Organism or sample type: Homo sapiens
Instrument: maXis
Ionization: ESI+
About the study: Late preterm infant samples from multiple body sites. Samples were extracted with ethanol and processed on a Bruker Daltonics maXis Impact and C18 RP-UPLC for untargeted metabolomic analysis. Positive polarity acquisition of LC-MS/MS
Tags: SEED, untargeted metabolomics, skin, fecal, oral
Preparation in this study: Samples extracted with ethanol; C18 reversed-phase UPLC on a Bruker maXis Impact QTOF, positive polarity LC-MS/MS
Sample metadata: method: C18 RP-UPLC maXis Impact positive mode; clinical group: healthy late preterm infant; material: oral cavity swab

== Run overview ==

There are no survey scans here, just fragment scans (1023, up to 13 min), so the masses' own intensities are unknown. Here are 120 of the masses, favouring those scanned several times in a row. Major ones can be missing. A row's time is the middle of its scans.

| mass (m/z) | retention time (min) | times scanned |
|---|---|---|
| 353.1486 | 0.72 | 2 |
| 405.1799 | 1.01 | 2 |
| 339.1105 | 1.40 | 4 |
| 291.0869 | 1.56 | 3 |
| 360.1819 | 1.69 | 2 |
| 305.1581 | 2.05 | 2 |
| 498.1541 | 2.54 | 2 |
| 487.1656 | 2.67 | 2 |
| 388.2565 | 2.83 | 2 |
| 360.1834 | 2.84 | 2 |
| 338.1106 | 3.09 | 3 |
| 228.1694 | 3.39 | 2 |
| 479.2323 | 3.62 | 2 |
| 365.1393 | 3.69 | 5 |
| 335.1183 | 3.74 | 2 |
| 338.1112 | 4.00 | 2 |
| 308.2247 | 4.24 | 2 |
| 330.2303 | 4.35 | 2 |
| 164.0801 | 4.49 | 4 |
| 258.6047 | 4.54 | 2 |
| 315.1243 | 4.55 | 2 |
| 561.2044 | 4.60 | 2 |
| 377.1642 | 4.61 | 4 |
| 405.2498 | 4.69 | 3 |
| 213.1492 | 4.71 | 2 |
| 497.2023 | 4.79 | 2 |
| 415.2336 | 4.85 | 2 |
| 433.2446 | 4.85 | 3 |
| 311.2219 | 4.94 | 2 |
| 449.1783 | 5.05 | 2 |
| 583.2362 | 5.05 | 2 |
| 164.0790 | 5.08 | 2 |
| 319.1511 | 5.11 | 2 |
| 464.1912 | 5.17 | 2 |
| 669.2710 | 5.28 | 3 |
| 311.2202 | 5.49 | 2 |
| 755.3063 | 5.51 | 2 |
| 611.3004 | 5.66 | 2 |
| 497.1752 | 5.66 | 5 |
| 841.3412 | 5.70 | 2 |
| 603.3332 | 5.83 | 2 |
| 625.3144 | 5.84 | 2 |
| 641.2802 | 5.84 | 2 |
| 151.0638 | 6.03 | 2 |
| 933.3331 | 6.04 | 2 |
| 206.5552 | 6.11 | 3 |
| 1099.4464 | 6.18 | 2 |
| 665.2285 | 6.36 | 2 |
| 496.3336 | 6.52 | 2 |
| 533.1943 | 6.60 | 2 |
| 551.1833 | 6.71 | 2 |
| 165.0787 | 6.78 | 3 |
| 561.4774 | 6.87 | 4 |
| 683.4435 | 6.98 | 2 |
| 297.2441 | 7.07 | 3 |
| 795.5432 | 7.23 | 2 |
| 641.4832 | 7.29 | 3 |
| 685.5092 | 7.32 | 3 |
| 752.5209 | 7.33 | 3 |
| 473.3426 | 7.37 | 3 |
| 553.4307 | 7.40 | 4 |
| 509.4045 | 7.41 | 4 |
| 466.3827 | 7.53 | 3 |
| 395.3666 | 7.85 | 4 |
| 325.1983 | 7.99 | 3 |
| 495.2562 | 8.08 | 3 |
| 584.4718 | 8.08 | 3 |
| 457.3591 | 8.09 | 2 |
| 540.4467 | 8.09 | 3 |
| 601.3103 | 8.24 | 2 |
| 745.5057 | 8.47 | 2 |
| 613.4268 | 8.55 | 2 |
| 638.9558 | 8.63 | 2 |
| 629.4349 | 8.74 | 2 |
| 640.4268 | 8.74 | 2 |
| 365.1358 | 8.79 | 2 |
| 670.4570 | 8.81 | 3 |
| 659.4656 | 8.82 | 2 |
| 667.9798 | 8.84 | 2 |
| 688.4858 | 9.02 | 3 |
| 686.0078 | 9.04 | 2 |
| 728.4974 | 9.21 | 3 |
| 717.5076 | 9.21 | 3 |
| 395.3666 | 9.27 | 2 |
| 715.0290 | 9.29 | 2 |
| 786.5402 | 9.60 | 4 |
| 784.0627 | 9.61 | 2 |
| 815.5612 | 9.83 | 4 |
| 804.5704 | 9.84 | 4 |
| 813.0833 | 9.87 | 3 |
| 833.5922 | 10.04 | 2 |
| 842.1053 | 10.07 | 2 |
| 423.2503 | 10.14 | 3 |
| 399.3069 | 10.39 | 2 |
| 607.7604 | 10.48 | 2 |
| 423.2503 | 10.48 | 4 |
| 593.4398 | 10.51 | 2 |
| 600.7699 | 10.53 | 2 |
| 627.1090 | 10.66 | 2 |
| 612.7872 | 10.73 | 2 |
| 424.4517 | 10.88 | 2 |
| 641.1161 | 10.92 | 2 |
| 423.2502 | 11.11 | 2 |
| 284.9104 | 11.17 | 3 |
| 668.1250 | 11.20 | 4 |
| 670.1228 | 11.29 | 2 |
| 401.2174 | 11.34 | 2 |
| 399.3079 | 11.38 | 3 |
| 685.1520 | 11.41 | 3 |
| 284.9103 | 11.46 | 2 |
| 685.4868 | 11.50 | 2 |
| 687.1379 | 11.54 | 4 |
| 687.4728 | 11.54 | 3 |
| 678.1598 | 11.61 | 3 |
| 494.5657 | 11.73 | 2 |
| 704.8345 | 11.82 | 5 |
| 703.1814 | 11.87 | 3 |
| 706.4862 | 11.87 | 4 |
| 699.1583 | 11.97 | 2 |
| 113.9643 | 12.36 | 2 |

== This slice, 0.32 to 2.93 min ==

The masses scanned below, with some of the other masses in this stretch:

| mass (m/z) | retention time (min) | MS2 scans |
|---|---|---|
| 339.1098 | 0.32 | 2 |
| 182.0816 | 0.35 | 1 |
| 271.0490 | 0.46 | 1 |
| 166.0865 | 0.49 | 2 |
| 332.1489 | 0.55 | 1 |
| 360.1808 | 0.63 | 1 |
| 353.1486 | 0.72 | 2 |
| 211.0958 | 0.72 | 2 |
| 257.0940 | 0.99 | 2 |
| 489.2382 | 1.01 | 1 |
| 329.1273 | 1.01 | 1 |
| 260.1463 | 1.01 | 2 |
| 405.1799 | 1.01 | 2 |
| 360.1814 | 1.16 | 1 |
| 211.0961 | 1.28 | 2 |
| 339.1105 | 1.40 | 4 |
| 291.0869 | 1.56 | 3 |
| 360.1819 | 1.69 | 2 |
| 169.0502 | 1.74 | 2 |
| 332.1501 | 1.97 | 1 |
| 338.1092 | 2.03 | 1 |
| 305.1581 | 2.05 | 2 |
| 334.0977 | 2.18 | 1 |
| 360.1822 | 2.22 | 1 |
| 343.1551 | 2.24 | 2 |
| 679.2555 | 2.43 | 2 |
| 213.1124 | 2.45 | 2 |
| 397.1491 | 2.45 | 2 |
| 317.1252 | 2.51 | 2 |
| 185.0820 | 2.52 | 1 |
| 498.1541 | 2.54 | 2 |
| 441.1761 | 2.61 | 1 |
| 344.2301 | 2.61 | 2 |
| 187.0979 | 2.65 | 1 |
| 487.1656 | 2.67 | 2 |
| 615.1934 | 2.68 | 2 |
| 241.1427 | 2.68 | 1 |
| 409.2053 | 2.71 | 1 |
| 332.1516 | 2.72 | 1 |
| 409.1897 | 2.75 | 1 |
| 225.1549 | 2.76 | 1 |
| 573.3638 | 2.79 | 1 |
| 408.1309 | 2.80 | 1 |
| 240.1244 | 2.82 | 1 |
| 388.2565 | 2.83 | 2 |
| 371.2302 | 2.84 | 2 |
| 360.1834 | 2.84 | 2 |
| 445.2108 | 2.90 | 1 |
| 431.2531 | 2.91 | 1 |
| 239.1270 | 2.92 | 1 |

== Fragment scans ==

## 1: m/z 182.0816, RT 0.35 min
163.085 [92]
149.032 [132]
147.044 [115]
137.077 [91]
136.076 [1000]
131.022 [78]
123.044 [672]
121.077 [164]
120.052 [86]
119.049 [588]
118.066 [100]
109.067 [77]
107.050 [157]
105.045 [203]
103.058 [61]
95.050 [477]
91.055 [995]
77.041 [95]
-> [M+H]+ of Tyrosine (C9H11NO3); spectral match. NC(Cc1ccc(O)cc1)C(=O)O.
Annotated peaks: 91.055 C7H7+ benzyl/tropylium; 95.050 C6H7O+ (piece *c1ccc(O)cc1); 107.050 C7H7O+ hydroxybenzyl; 118.066 C8H8N+ (loss of CH2O2 + H2O); 119.049 C8H7O+ (loss of CH5NO2); 123.044 C7H7O2+ (loss of C2H5NO); 136.076 C8H10NO+ tyrosine immonium; 147.044 C9H7O2+ (loss of H2O + NH3)

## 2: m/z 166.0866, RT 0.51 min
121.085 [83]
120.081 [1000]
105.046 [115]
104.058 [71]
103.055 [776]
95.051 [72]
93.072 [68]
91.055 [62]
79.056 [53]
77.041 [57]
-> [M+H]+, C9H11NO2, NC(Cc1ccccc1)C(=O)O, Phenylalanine [level 2].
Annotated peaks: 79.056 C6H7+ (piece *c1ccccc1); 91.055 C7H7+ benzyl/tropylium; 93.072 C7H9+ (piece *Cc1ccccc1); 95.051 C6H7O+ (loss of C3H5NO); 103.055 C8H7+ (loss of CH5NO2); 120.081 C8H10N+ phenylalanine immonium

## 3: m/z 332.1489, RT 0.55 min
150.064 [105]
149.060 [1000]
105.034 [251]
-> [M+NH4]+ of C18H18O5: Diethylene glycol dibenzoate, O=C(OCCOCCOC(=O)c1ccccc1)c1ccccc1. Class: Benzene and substituted derivatives.
Structure candidates for C18H18O5 [M+NH4]+, most likely first: Diethylene glycol dibenzoate, O=C(OCCOCCOC(=O)c1ccccc1)c1ccccc1: 97%; something else: 3%
Annotated peaks: 105.034 C7H5O+ benzoyl; 149.060 C9H9O2+ (piece *CCOC(=O)c1ccccc1)

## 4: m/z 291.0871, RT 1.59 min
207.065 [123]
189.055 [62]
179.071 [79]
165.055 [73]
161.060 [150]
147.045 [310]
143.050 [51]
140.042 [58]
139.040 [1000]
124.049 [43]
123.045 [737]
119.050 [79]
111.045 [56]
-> epicatechin, C15H14O6, [M+H]+, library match (level 2). SMILES Oc1cc(O)c2c(c1)OC(c1ccc(O)c(O)c1)C(O)C2 Ambiguous: 3`,4,4`,5,7-Pentahydroxyflavan (Oc1cc(O)c2c(c1)OC(c1ccc(O)c(O)c1)CC2O) fits too.
Annotated peaks: 111.045 C6H7O2+ (loss of C9H8O4); 119.050 C8H7O+ (loss of C7H8O5); 123.045 C7H7O2+ (loss of C8H8O4); 139.040 C7H7O3+ (loss of C8H8O3); 143.050 C10H7O+ (loss of C5H8O5); 147.045 C9H7O2+ (loss of C6H8O4); 161.060 C10H9O2+ (loss of C5H6O4); 165.055 C9H9O3+ (loss of C6H6O3); 179.071 C10H11O3+ (loss of C5H4O3); 189.055 C11H9O3+ (loss of C4H6O3); 207.065 C11H11O4+ (loss of C4H4O2)

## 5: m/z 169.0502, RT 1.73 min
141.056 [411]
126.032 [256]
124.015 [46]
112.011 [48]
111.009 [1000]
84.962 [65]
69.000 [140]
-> Tentatively 2,6-Dimethoxyquinone, COC1=CC(=O)C=C(OC)C1=O (C8H8O4, [M+H]+). Class: Organooxygen compounds.
Structure candidates for C8H8O4 [M+H]+, most likely first: 2,6-Dimethoxyquinone, COC1=CC(=O)C=C(OC)C1=O: 60%; 2,5-Dimethoxy-1,4-benzoquinone, COC1=CC(=O)C(OC)=CC1=O: 14%; 4,5-dimethoxycyclohexa-3,5-diene-1,2-dione, COC1=CC(=O)C(=O)C=C1OC: 5%; 3,5-dimethoxycyclohexa-3,5-diene-1,2-dione, COC1=CC(=O)C(=O)C(OC)=C1: 4%; something else: 17%
Annotated peaks: 111.009 C5H3O3+ (loss of C3H6O); 141.056 C7H9O3+ (loss of CO)

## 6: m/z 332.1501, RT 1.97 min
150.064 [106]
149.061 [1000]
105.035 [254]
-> [M+NH4]+ of C18H18O5: Diethylene glycol dibenzoate, O=C(OCCOCCOC(=O)c1ccccc1)c1ccccc1.
Structure candidates for C18H18O5 [M+NH4]+, most likely first: Diethylene glycol dibenzoate, O=C(OCCOCCOC(=O)c1ccccc1)c1ccccc1: 97%; something else: 3%
Annotated peaks: 105.035 C7H5O+ benzoyl; 149.061 C9H9O2+ (piece *CCOC(=O)c1ccccc1)

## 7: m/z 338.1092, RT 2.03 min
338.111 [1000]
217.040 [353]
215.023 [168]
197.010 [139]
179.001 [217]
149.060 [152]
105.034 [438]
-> Best ion formula, uncertain: C18H18NaO5+. The selected precursor is its M+1 isotope peak.

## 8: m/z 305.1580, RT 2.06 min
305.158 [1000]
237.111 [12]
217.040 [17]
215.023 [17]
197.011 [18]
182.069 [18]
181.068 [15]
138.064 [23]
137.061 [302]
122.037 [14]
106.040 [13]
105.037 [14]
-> [M+Na]+ of C12H26O7, probably Hexaethylene glycol, OCCOCCOCCOCCOCCOCCO. This ion alone may not settle the call.
Annotated peaks: 137.061 C8H9O2+; 305.158 C12H26NaO7+ (precursor)

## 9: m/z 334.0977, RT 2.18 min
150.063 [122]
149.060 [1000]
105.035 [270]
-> No annotation.

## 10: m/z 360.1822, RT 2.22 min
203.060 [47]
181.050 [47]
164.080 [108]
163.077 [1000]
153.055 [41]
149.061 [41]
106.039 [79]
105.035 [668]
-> Tentatively Di(propylene glycol) dibenzoate, CC(COCC(C)OC(=O)c1ccccc1)OC(=O)c1ccccc1 (C20H22O5, [M+NH4]+).
Structure candidates for C20H22O5 [M+NH4]+, most likely first: Di(propylene glycol) dibenzoate, CC(COCC(C)OC(=O)c1ccccc1)OC(=O)c1ccccc1: 62%; 2-(2-benzoyloxypropoxy)propyl benzoate, CC(COC(=O)c1ccccc1)OCC(C)OC(=O)c1ccccc1: 14%; 2-(1-benzoyloxypropan-2-yloxy)propyl benzoate, CC(COC(=O)c1ccccc1)OC(C)COC(=O)c1ccccc1: 6%; 3-(3-benzoyloxypropoxy)propyl benzoate, O=C(OCCCOCCCOC(=O)c1ccccc1)c1ccccc1: 4%; something else: 14%
Annotated peaks: 105.035 C7H5O+; 149.061 C9H9O2+; 153.055 C8H9O3+; 163.077 C10H11O2+ (loss of C10H15NO3); 181.050 C9H9O4+ (loss of C11H17NO)

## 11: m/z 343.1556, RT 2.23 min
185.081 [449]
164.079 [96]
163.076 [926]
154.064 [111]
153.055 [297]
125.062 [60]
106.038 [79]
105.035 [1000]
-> [M+H]+ of C20H22O5; probably Di(propylene glycol) dibenzoate, CC(COCC(C)OC(=O)c1ccccc1)OC(=O)c1ccccc1 or a near isomer.
Structure candidates for C20H22O5 [M+H]+, most likely first: Di(propylene glycol) dibenzoate, CC(COCC(C)OC(=O)c1ccccc1)OC(=O)c1ccccc1: 41%; 2-(2-benzoyloxypropoxy)propyl benzoate, CC(COC(=O)c1ccccc1)OCC(C)OC(=O)c1ccccc1: 19%; 3-(3-benzoyloxypropoxy)propyl benzoate, O=C(OCCCOCCCOC(=O)c1ccccc1)c1ccccc1: 9%; 2-(1-benzoyloxypropan-2-yloxy)propyl benzoate, CC(COC(=O)c1ccccc1)OC(C)COC(=O)c1ccccc1: 7%; something else: 24%
Annotated peaks: 105.035 C7H5O+; 125.062 C7H9O2+; 153.055 C8H9O3+ (loss of C12H14O2); 163.076 C10H11O2+ (loss of C10H12O3); 185.081 C9H13O4+ (loss of C11H10O)

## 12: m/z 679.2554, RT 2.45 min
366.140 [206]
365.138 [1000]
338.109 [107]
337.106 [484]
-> Formula candidates: C40H39O10+ 0.18.

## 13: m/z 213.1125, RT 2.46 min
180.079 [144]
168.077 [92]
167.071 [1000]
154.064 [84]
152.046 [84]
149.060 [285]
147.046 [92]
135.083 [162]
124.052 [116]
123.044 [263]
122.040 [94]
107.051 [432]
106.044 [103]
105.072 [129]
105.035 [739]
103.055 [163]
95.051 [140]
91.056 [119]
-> Ion C11H17O4+, likely [M+H]+ of C11H16O4; structure open.
Structure candidates for C11H16O4 [M+H]+, most likely first: 4-(3-hydroxypropyl)-2,6-dimethoxyphenol, COc1cc(CCCO)cc(OC)c1O: 10%; 2-[2-hydroxyethoxy(phenyl)methoxy]ethanol, OCCOC(OCCO)c1ccccc1: 4%; something else: 86%
Annotated peaks: 91.056 C7H7+ (loss of C4H10O4); 95.051 C6H7O+ (loss of C5H10O3); 103.055 C8H7+; 105.035 C7H5O+; 105.072 C8H9+ (loss of C3H8O4); 107.051 C7H7O+ (loss of C4H10O3); 123.044 C7H7O2+ (loss of C4H10O2); 135.083 C9H11O+ (loss of C2H6O3); 147.046 C9H7O2+; 149.060 C9H9O2+; 167.071 C9H11O3+ (loss of C2H6O)

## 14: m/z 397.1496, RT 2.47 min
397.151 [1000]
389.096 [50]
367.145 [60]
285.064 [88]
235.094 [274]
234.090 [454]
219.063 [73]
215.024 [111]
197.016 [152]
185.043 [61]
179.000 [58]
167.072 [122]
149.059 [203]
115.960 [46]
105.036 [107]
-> Ion C17H26NaO9+, likely [M+Na]+ of C17H26O9; structure open.
Structure candidates for C17H26O9 [M+Na]+, most likely first: Dihydrosyringin, COc1cc(CCCO)cc(OC)c1OC1OC(CO)C(O)C(O)C1O: 33%; something else: 67%
Annotated peaks: 105.036 C7H5O+; 167.072 C9H11O3+; 185.043 C6H10NaO5+; 219.063 C10H12NaO4+ (loss of C7H14O5); 235.094 C11H16NaO4+ (loss of C6H10O5); 285.064 C12H13O8+; 397.151 C17H26NaO9+ (precursor)

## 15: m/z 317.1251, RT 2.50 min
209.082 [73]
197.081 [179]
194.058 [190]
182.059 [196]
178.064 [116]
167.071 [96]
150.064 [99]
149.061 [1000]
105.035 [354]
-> Ion C14H21O8+, likely [M+H]+ of C14H20O8; structure open. This scan alone may not settle the call.
Annotated peaks: 105.035 C7H5O+; 149.061 C9H9O2+ (loss of C5H12O6); 167.071 C9H11O3+ (loss of C5H10O5); 197.081 C10H13O4+ (loss of C4H8O4); 209.082 C11H13O4+ (loss of C3H8O4)

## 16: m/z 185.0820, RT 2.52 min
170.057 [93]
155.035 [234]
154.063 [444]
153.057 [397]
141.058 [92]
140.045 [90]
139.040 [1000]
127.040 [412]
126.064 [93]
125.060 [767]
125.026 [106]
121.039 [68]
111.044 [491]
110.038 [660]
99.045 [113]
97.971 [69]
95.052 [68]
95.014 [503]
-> Ion formula C9H13O4+; adduct and structure open. Class: Phenols.
Annotated peaks: 95.014 C5H3O2+ (loss of C4H10O2); 99.045 C5H7O2+ (loss of C4H6O2); 111.044 C6H7O2+ (loss of C3H6O2); 125.060 C7H9O2+ (loss of C2H4O2); 127.040 C6H7O3+ (loss of C3H6O); 139.040 C7H7O3+ (loss of C2H6O); 155.035 C7H7O4+ (loss of C2H6)

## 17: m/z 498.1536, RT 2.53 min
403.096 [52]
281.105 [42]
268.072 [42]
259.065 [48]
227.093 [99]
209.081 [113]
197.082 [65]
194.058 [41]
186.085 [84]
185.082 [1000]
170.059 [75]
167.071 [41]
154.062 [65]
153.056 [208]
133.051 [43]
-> Best ion formula, uncertain: C19H29N3NaO9S+. This ion alone may not settle the call.
Annotated peaks: 133.051 C5H9O4+; 153.056 C8H9O3+; 167.071 C9H11O3+; 185.082 C9H13O4+; 197.082 C10H13O4+

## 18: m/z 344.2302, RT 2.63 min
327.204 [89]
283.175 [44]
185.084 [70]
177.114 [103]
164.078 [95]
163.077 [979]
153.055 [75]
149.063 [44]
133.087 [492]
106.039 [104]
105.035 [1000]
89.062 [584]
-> [M+NH4]+ of C14H30O8: heptaethylene glycol, OCCOCCOCCOCCOCCOCCOCCO.
Structure candidates for C14H30O8 [M+NH4]+, most likely first: heptaethylene glycol, OCCOCCOCCOCCOCCOCCOCCO: 95%; something else: 5%
Annotated peaks: 89.062 C4H9O2+ (piece *CCOCCO); 105.035 C7H5O+; 133.087 C6H13O3+ (piece *CCOCCOCCO); 153.055 C8H9O3+; 163.077 C10H11O2+; 177.114 C8H17O4+ (piece *CCOCCOCCOCCO); 283.175 C12H27O7+ (piece *OCCOCCOCCOCCOCCOCCO); 327.204 C14H31O8+ (loss of NH3)

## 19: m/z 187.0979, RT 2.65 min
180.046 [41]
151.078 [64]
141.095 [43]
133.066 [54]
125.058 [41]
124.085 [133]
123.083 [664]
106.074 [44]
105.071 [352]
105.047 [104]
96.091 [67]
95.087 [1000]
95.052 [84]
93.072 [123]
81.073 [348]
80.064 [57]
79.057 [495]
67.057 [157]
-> Ion C9H15O4+, likely [M+H]+ of C9H14O4; structure open. This scan alone may not settle the call.
Annotated peaks: 93.072 C7H9+ (loss of C2H6O4); 95.087 C7H11+ (loss of C2H4O4); 105.071 C8H9+; 123.083 C8H11O+ (loss of CH2O2 + H2O); 125.058 C7H9O2+ (loss of C2H6O2); 133.066 C9H9O+ (loss of 3 H2O); 151.078 C9H11O2+ (loss of 2 H2O)

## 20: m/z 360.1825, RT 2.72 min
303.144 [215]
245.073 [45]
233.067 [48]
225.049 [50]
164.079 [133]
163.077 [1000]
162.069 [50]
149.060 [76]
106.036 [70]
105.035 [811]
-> Tentatively Di(propylene glycol) dibenzoate, CC(COCC(C)OC(=O)c1ccccc1)OC(=O)c1ccccc1 (C20H22O5, [M+NH4]+).
Structure candidates for C20H22O5 [M+NH4]+, most likely first: Di(propylene glycol) dibenzoate, CC(COCC(C)OC(=O)c1ccccc1)OC(=O)c1ccccc1: 62%; 2-(2-benzoyloxypropoxy)propyl benzoate, CC(COC(=O)c1ccccc1)OCC(C)OC(=O)c1ccccc1: 14%; 2-(1-benzoyloxypropan-2-yloxy)propyl benzoate, CC(COC(=O)c1ccccc1)OC(C)COC(=O)c1ccccc1: 6%; 3-(3-benzoyloxypropoxy)propyl benzoate, O=C(OCCCOCCCOC(=O)c1ccccc1)c1ccccc1: 4%; something else: 14%
Annotated peaks: 105.035 C7H5O+; 149.060 C9H9O2+; 163.077 C10H11O2+ (loss of C10H15NO3)

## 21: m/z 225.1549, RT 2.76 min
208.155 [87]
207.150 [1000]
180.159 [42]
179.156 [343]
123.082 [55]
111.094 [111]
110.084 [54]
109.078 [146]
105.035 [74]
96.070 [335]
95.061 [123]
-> Unknown.

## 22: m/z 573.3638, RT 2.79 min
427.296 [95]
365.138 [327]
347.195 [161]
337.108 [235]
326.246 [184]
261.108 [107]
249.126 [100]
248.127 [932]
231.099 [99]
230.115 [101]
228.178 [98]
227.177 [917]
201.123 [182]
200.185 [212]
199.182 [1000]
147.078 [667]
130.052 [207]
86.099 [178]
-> Tentatively CCC(C)C(NC(=O)C(N)CC(C)C)C(=O)NC(C(=O)NC(C(=O)NC(CCC(N)=O)C(=O)O)C(C)O)C(C)C or a related isomer (C26H48N6O8, [M+H]+).
Structure candidates for C26H48N6O8 [M+H]+, most likely first: CCC(C)C(NC(=O)C(N)CC(C)C)C(=O)NC(C(=O)NC(C(=O)NC(CCC(N)=O)C(=O)O)C(C)O)C(C)C: 25%; something else: 75%
Annotated peaks: 86.099 C5H12N+; 130.052 C5H8NO3+; 147.078 C5H11N2O3+; 199.182 C11H23N2O+; 227.177 C12H23N2O2+; 230.115 C9H16N3O4+; 326.246 C17H32N3O3+; 337.108 C9H17N6O8+; 347.195 C14H27N4O6+; 427.296 C21H39N4O5+ (loss of C5H10N2O3)

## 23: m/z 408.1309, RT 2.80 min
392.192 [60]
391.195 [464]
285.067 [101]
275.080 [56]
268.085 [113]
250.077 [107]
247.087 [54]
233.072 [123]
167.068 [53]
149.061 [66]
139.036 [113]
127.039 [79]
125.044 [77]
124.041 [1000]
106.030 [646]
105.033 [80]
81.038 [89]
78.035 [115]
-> Ion C19H22NO9+, likely [M+H]+ of C19H21NO9; structure open. Class: Organooxygen compounds.
Annotated peaks: 78.035 C5H4N+; 105.033 C7H5O+; 106.030 C6H4NO+; 124.041 C6H6NO2+; 127.039 C6H7O3+; 149.061 C9H9O2+; 268.085 C12H14NO6+ (loss of C7H8O3)

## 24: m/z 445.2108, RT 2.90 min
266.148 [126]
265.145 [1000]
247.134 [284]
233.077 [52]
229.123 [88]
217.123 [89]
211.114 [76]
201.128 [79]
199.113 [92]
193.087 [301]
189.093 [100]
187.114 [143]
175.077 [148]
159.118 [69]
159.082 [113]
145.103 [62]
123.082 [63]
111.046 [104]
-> C21H32O10, [M+H]+, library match (level 2). SMILES CC(C=CC1(O)C2(C)COC1(C)CC(OC1OC(CO)C(O)C(O)C1O)C2)=CC(=O)O Isomers are not excluded.
Annotated peaks: 111.046 C6H7O2+; 123.082 C8H11O+; 145.103 C11H13+; 159.082 C11H11O+; 159.118 C12H15+; 175.077 C11H11O2+; 187.114 C13H15O+; 189.093 C12H13O2+; 193.087 C11H13O3+; 199.113 C14H15O+; 201.128 C14H17O+; 211.114 C15H15O+; 217.123 C14H17O2+; 229.123 C15H17O2+; 247.134 C15H19O3+ (loss of C6H14O7); 265.145 C15H21O4+ (loss of C6H12O6)

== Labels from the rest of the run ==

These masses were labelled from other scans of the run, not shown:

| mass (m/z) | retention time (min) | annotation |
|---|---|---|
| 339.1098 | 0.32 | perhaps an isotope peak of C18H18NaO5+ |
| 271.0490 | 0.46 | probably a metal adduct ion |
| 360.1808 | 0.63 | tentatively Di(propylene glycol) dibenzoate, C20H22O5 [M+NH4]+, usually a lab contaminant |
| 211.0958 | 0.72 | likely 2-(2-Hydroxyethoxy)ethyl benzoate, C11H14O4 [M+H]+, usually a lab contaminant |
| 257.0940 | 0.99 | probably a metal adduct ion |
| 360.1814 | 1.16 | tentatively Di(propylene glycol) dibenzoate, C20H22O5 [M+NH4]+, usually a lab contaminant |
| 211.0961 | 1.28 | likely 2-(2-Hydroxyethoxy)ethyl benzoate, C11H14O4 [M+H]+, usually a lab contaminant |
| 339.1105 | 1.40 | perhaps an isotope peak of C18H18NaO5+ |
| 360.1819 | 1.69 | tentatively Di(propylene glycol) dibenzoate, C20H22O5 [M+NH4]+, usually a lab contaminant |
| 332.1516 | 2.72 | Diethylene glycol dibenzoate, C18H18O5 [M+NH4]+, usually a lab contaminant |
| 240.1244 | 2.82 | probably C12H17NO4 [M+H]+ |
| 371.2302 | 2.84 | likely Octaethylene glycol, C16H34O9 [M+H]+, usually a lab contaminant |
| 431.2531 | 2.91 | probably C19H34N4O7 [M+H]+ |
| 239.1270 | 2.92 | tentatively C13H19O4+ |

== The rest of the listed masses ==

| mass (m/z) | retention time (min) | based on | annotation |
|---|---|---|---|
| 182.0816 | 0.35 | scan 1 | putatively Tyrosine, C9H11NO3 [M+H]+ |
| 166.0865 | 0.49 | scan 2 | putatively Phenylalanine, C9H11NO2 [M+H]+ |
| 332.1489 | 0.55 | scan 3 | Diethylene glycol dibenzoate, C18H18O5 [M+NH4]+, usually a lab contaminant |
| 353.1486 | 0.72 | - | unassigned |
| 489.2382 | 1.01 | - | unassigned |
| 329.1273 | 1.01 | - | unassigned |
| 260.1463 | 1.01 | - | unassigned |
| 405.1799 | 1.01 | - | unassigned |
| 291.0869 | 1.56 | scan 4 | putatively epicatechin or an isomer, C15H14O6 [M+H]+ |
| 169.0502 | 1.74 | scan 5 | tentatively 2,6-Dimethoxyquinone, C8H8O4 [M+H]+ |
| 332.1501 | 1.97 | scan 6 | Diethylene glycol dibenzoate, C18H18O5 [M+NH4]+, usually a lab contaminant |
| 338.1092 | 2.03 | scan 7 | perhaps an isotope peak of C18H18NaO5+ |
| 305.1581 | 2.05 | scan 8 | likely Hexaethylene glycol, C12H26O7 [M+Na]+, usually a lab contaminant |
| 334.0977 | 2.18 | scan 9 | unassigned |
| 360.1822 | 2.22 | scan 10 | tentatively Di(propylene glycol) dibenzoate, C20H22O5 [M+NH4]+, usually a lab contaminant |
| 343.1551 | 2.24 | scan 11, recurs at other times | likely Di(propylene glycol) dibenzoate or an isomer, C20H22O5 [M+H]+, usually a lab contaminant (perhaps background, or a peak's tail) |
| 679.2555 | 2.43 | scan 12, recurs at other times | unassigned (perhaps background, or a peak's tail) |
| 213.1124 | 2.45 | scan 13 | probably C11H16O4 [M+H]+ |
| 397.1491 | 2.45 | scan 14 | probably C17H26O9 [M+Na]+ |
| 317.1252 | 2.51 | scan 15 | probably C14H20O8 [M+H]+ |
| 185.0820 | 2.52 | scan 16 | C9H13O4+ |
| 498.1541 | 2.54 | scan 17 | tentatively C19H29N3NaO9S+ |
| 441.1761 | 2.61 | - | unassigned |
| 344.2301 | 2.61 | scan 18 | heptaethylene glycol, C14H30O8 [M+NH4]+, usually a lab contaminant |
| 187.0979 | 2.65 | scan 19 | probably C9H14O4 [M+H]+ |
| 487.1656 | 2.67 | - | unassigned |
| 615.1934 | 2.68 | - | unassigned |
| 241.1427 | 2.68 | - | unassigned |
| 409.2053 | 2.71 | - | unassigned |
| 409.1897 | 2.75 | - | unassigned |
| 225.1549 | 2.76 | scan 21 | unassigned |
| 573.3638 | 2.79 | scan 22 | tentatively CCC(C)C(NC(=O)C(N)CC(C)C)C(=O)NC(C(=O)NC(C(=O)NC(CCC(N)=O)C(=O)O)C(C)O)C(C)C or an isomer, C26H48N6O8 [M+H]+ |
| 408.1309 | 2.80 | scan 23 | probably C19H21NO9 [M+H]+ |
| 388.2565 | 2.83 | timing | probably [M+NH4]+ of the molecule that gives 371.2302 (likely Octaethylene glycol), usually a lab contaminant |
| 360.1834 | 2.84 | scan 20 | tentatively Di(propylene glycol) dibenzoate, C20H22O5 [M+NH4]+, usually a lab contaminant |
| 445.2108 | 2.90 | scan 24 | putatively CC(C=CC1(O)C2(C)COC1(C)CC(OC1OC(CO)C(O)C(O)C1O)C2)=CC(=O)O or an isomer, C21H32O10 [M+H]+ |

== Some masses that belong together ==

- At 2.84 min, 2 masses probably come from one molecule, likely Octaethylene glycol (C16H34O9), usually a lab contaminant: 371.2302 [M+H]+ and 388.2565 [M+NH4]+.